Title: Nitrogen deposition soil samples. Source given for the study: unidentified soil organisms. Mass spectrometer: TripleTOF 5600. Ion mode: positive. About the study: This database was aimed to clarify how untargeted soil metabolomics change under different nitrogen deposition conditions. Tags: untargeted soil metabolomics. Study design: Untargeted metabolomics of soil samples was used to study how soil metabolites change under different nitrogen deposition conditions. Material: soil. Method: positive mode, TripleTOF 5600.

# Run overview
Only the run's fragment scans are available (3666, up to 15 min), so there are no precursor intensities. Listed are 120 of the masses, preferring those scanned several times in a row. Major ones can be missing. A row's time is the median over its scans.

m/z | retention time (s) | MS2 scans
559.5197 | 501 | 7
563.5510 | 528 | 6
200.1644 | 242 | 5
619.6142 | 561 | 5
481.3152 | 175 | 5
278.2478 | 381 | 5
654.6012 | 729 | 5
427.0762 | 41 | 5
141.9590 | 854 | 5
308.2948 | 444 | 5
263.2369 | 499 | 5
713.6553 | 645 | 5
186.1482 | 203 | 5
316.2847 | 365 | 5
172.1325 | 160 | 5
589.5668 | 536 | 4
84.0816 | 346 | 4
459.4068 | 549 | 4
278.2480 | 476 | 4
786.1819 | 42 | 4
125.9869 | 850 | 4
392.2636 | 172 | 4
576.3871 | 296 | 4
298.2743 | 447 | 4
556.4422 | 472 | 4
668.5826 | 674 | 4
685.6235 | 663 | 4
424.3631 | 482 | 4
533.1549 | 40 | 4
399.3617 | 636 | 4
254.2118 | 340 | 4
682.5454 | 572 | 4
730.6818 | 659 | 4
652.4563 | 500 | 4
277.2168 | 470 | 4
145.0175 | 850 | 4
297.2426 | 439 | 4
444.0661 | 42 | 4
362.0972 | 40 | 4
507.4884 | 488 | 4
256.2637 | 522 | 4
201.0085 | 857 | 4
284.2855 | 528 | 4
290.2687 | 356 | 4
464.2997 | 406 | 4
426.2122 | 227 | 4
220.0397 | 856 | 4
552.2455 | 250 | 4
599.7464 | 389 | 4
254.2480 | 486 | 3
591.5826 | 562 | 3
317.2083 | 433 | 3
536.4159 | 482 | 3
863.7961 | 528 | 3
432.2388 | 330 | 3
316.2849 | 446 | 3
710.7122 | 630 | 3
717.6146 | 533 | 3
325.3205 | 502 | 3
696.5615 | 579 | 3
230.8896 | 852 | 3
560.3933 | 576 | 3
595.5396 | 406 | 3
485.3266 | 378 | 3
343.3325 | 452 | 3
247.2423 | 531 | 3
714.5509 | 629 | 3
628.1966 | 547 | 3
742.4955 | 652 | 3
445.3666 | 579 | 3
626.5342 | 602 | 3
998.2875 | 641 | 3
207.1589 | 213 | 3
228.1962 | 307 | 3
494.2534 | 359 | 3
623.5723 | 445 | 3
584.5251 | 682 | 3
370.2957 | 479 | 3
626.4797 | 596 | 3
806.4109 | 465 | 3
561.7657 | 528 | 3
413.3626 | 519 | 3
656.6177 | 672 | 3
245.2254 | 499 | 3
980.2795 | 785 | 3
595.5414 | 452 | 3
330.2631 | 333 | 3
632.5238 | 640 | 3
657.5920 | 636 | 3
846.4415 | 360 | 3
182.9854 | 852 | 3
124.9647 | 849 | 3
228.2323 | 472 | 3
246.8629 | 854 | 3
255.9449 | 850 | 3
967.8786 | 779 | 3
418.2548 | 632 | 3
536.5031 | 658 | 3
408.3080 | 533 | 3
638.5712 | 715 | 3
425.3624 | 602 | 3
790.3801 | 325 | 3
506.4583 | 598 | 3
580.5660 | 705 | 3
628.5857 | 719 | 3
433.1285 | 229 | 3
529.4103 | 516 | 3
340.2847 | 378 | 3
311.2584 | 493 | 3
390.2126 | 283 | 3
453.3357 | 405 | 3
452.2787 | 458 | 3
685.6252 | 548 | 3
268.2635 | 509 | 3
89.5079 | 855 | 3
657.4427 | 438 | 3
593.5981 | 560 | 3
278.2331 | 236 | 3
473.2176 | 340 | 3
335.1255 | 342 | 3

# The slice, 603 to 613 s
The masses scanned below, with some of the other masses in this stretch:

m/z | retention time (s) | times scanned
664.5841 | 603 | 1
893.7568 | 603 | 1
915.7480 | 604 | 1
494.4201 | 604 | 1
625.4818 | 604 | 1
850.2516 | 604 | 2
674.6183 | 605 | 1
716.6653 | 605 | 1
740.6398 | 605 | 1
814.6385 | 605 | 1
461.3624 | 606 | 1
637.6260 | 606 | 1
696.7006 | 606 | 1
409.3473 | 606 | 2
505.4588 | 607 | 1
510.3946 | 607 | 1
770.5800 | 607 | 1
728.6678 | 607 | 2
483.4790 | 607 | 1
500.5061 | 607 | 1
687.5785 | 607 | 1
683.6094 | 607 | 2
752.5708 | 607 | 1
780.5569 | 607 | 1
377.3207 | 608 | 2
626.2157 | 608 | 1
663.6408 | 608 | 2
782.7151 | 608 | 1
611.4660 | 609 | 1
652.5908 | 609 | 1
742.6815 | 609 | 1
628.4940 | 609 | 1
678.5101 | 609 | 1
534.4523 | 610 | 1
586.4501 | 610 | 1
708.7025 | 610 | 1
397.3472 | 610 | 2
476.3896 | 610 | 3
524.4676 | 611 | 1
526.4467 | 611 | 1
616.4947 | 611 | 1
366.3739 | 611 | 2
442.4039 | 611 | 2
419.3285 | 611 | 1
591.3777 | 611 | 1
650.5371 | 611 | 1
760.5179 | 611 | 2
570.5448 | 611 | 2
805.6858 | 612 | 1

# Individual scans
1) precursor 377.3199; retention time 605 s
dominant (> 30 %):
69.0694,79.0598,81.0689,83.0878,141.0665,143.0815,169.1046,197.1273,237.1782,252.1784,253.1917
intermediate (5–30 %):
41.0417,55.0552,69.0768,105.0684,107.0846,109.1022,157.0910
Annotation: Small ions: 109.1022 C8H13+, 69.0694 C5H9+, 55.0552 C4H7+.

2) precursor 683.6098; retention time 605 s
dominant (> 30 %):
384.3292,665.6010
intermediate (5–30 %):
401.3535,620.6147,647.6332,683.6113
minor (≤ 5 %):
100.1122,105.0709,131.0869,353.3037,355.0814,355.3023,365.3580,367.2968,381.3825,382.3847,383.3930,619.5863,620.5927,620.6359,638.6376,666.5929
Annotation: Losses from the precursor: H2O to 665.6010, HCl to 647.6332.

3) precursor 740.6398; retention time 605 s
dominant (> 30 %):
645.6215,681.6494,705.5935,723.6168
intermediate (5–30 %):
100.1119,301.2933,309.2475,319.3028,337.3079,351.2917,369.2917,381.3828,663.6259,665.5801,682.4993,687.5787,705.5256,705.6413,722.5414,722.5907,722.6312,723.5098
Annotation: Losses from the precursor: NH3 to 723.6168, H2O to 722.6312. Small ions: 100.1119 C6H14N+.

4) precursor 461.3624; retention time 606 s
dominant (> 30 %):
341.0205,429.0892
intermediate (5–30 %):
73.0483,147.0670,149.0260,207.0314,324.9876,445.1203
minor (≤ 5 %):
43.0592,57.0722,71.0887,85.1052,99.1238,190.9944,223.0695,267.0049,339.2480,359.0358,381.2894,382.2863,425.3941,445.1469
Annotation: Reads as siloxane background ion. (p = 0.95)

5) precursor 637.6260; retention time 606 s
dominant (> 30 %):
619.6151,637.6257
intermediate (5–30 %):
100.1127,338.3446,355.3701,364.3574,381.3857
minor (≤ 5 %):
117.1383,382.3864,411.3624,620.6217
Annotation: Likely formula C40H80N2O3 ([M+H]+, ion C40H81N2O3+). (p = 0.99). Class: Fatty Acyls.
Fragment ions:
  637.6257 = C40H81N2O3+ precursor
  619.6151 = C40H79N2O2+ loss of H2O
  381.3857 = C24H49N2O+
  364.3574 = C24H46NO+
  355.3701 = C22H47N2O+
  100.1127 = C6H14N+
Ranked candidates for C40H80N2O3 [M+H]+:
  CCCCCCCCCCCCCCCC(=O)NCCCCCCNC(=O)CCCCCCCCCCC(O)CCCCCC (in silico) (0.06)
  CCCCCCCCCCCCCCCC(=O)NCCCCCCNC(=O)CC(O)CCCCCCCCCCCCCCC (in silico) (0.04)
  other (0.90)

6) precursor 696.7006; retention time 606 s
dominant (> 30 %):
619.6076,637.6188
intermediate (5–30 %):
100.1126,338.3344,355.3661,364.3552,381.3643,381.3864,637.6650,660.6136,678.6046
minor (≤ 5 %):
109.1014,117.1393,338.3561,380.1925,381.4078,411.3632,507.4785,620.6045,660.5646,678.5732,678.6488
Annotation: Reads as inorganic or metal-containing ion. (p = 0.80)

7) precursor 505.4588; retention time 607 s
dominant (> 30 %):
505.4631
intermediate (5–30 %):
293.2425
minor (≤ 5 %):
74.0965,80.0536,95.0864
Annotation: The ion is C31H62NaO3+. This ion alone may not settle the call.

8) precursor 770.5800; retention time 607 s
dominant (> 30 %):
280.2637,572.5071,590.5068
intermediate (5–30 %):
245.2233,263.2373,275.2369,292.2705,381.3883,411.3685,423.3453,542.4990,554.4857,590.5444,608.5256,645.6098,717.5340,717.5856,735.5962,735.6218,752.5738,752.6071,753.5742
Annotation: A weak lead: HexCer 37:3;O4, C43H79NO10, [M+H]+. (p = 0.58).
Fragment ions:
  717.5340 = C43H73O8+ loss of 2 H2O + NH3
  608.5256 = C37H70NO5+
  590.5068 = C41H66O2+•
  572.5071 = C37H66NO3+
  423.3453 = C26H47O4+
  280.2637 = C18H34NO+
  275.2369 = C19H31O+
  263.2373 = C18H31O+

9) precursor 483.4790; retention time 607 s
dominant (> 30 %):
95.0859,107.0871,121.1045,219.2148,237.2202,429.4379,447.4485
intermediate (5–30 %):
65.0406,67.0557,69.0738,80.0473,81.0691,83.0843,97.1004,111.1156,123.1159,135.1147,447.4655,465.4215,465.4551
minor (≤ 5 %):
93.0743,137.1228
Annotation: Small ions: 111.1156 C8H15+, 97.1004 C7H13+, 95.0859 C7H11+.

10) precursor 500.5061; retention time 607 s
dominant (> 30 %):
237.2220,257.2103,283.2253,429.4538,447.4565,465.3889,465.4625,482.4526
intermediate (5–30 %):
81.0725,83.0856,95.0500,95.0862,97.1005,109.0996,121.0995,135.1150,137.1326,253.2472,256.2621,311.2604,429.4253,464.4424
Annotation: Small ions: 137.1326 C10H17+, 97.1005 C7H13+, 95.0862 C7H11+, 95.0500 C6H7O+, 83.0856 C6H11+.

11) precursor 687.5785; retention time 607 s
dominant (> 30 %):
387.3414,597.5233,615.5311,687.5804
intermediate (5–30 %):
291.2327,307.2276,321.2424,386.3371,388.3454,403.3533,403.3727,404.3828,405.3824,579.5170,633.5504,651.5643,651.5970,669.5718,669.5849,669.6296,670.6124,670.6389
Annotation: Tentative formulas, best first: C39H80N2O5P+ 0.16.

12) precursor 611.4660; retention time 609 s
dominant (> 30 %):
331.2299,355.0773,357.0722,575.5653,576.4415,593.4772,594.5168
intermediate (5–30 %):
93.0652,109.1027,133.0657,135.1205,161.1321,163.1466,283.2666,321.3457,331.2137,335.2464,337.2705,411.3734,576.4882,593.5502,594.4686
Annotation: The ion is C39H63O5+. This ion alone may not settle the call.

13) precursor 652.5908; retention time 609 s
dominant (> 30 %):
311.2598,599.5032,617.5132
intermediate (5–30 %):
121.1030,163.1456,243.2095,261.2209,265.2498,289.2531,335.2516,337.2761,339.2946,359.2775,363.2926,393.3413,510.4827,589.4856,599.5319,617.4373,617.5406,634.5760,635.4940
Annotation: Ion formula probably C40H78NO5+.

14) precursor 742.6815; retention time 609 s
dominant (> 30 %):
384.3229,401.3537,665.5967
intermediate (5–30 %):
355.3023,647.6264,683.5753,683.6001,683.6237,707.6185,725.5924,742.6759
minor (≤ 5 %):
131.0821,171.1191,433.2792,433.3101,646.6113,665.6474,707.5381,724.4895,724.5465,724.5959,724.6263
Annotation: Tentative formulas, best first: C47H88N3O3+ 0.43.

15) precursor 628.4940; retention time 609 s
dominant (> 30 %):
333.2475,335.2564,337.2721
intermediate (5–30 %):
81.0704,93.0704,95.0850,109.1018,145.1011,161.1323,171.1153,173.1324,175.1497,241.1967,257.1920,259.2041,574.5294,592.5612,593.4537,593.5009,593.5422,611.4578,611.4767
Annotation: The ion is C39H66NO5+. (p = 1.00).
Fragment ions:
  593.4537 = C39H61O4+ loss of H2O + NH3
  337.2721 = C21H37O3+
  335.2564 = C21H35O3+
  333.2475 = C24H31N+•
  259.2041 = C18H27O+
  257.1920 = C18H25O+
  241.1967 = C18H25+
  173.1324 = C13H17+
  161.1323 = C12H17+
  145.1011 = C11H13+
  109.1018 = C8H13+
  95.0850 = C7H11+
  93.0704 = C7H9+
  81.0704 = C6H9+

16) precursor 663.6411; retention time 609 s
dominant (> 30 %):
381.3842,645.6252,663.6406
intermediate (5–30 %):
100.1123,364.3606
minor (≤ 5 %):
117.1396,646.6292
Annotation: Likely formula C42H82N2O3 ([M+H]+, ion C42H83N2O3+). (p = 0.76).
Fragment ions:
  663.6406 = C42H83N2O3+ precursor
  645.6252 = C42H81N2O2+ loss of H2O
  381.3842 = C24H49N2O+
  100.1123 = C6H14N+
Ranked candidates:
  CCCCCCC(O)CCCCCCCCCCC(=O)NCCCCCCNC(=O)CCCCCCCCCCC(O)CCCCCC as [M+H-H2O]+ (0.06)
  CCCCCCCCC=CCCCCCCCC(=O)NCCCCCCNC(=O)CCCCCCCCCCC(O)CCCCCC as [M+H]+ (in silico) (0.06)
  other (0.88)

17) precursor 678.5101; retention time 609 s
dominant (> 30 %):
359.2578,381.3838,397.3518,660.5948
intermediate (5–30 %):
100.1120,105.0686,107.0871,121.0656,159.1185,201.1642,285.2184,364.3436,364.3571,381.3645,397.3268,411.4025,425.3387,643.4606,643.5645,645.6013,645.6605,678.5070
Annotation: Small ions: 121.0656 C8H9O+, 100.1120 C6H14N+.

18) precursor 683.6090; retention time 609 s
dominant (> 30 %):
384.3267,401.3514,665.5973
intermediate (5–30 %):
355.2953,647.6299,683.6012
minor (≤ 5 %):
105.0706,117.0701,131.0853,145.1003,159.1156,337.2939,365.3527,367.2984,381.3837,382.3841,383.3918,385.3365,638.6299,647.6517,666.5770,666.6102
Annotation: Losses from the precursor: H2O to 665.5973. Tentative formulas, best first: C44H79N2O3+ 0.53. The first would be C44H78N2O3 as [M+H]+. Under C44H79N2O3+: fragments: 665.5973 C44H77N2O2+, 401.3514 C26H45N2O+, 384.3267 C26H42NO+, 355.2953 C20H39N2O3+, 131.0853 C10H11+.

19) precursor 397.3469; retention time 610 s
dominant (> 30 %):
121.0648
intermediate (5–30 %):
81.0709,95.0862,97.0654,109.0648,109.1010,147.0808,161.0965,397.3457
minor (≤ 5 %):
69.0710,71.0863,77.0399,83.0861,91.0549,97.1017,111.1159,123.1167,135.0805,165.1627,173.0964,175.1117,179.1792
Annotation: Likely formula C28H44O ([M+H]+, ion C28H45O+). (p = 0.75).
Fragment ions:
  397.3457 = C28H45O+ precursor
  161.0965 = C11H13O+
  147.0808 = C10H11O+
  135.0805 = C9H11O+
  123.1167 = C9H15+
  121.0648 = C8H9O+
  109.1010 = C8H13+
  109.0648 = C7H9O+
  97.0654 = C6H9O+
  95.0862 = C7H11+
  81.0709 = C6H9+
Ranked candidates for C28H44O [M+H]+:
  CC(C)C(C)CCC(C)C1CCC2C3CCC4=CC(=O)C=CC4(C)C3CCC12C (in silico) (0.10)
  CCC(CCC(C)C1CCC2C1CCC1C2CCC2=CC(=O)C=CC21C)C(C)C (0.06)
  other (0.84)

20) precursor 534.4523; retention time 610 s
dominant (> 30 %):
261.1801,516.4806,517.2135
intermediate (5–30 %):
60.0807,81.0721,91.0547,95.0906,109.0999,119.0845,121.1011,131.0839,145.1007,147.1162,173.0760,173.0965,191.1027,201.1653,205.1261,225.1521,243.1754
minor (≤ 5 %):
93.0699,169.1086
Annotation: Ion formula probably C33H60NO4+. Some main peaks are unassigned, so the spectrum may be mixed.

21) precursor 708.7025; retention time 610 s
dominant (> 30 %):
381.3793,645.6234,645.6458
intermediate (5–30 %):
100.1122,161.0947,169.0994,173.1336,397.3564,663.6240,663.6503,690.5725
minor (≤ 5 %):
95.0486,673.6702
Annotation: Small ions: 173.1336 C13H17+, 100.1122 C6H14N+.

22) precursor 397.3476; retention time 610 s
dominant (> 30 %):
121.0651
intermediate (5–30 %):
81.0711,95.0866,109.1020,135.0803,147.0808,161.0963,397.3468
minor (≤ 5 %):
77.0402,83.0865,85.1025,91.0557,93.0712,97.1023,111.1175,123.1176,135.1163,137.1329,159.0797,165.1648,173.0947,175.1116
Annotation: Ion formula probably C28H45O+. May be an in-source fragment. (p = 0.81).
Fragment ions:
  397.3468 = C28H45O+ precursor
  161.0963 = C11H13O+
  147.0808 = C10H11O+
  135.0803 = C9H11O+
  123.1176 = C9H15+
  121.0651 = C8H9O+
  109.1020 = C8H13+
  97.1023 = C7H13+
  95.0866 = C7H11+
  81.0711 = C6H9+

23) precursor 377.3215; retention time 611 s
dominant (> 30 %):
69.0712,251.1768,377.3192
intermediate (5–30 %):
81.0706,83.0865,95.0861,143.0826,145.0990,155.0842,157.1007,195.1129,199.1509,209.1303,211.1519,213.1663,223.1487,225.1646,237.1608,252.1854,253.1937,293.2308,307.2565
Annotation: The ion is C28H41+. A better scan would help confirm this.

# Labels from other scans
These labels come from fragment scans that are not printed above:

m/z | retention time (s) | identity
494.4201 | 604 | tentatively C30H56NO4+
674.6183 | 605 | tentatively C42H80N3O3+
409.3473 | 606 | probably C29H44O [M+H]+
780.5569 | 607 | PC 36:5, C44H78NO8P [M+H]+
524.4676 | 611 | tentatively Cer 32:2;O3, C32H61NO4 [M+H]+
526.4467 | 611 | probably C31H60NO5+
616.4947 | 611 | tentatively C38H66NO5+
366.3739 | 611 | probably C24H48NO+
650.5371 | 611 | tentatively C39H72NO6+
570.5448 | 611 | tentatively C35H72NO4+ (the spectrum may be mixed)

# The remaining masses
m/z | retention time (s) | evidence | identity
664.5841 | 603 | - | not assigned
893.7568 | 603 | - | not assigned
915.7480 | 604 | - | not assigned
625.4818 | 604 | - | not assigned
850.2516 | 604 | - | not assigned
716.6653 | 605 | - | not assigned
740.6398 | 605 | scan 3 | not assigned
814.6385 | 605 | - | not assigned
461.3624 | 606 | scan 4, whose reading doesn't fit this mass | not assigned
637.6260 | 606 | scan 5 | probably C40H80N2O3 [M+H]+
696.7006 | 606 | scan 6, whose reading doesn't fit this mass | not assigned
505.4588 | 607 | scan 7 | probably C31H62NaO3+
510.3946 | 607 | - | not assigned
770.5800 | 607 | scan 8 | tentatively HexCer 37:3;O4, C43H79NO10 [M+H]+
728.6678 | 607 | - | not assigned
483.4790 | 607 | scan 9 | not assigned
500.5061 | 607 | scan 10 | not assigned
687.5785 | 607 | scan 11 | not assigned
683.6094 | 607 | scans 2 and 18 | not assigned
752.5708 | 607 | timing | probably [M+H-H2O]+ of the molecule that gives 770.5800 (tentatively HexCer 37:3;O4)
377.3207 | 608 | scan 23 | probably C28H41+
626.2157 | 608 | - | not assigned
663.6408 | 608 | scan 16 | probably C42H82N2O3 [M+H]+
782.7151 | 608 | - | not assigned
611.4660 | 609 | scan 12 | probably C39H63O5+
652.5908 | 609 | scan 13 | tentatively C40H78NO5+
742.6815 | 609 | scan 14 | not assigned
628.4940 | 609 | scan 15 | C39H66NO5+
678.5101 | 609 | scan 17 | not assigned
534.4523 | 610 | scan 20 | tentatively C33H60NO4+ (the spectrum may be mixed)
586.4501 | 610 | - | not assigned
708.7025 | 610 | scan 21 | not assigned
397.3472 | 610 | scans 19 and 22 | probably C28H44O [M+H]+
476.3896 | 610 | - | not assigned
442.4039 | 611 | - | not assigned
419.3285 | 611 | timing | probably [M+Na]+ of the molecule that gives 397.3472 (C28H44O)
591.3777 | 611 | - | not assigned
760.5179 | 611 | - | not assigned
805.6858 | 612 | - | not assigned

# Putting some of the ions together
- At 607 s, 2 masses probably come from one molecule, tentatively HexCer 37:3;O4 (C43H79NO10): 770.5800 [M+H]+ and 752.5708 [M+H-H2O]+.
- At 610 s, 2 masses probably come from one molecule, C28H44O: 397.3472 [M+H]+ and 419.3285 [M+Na]+.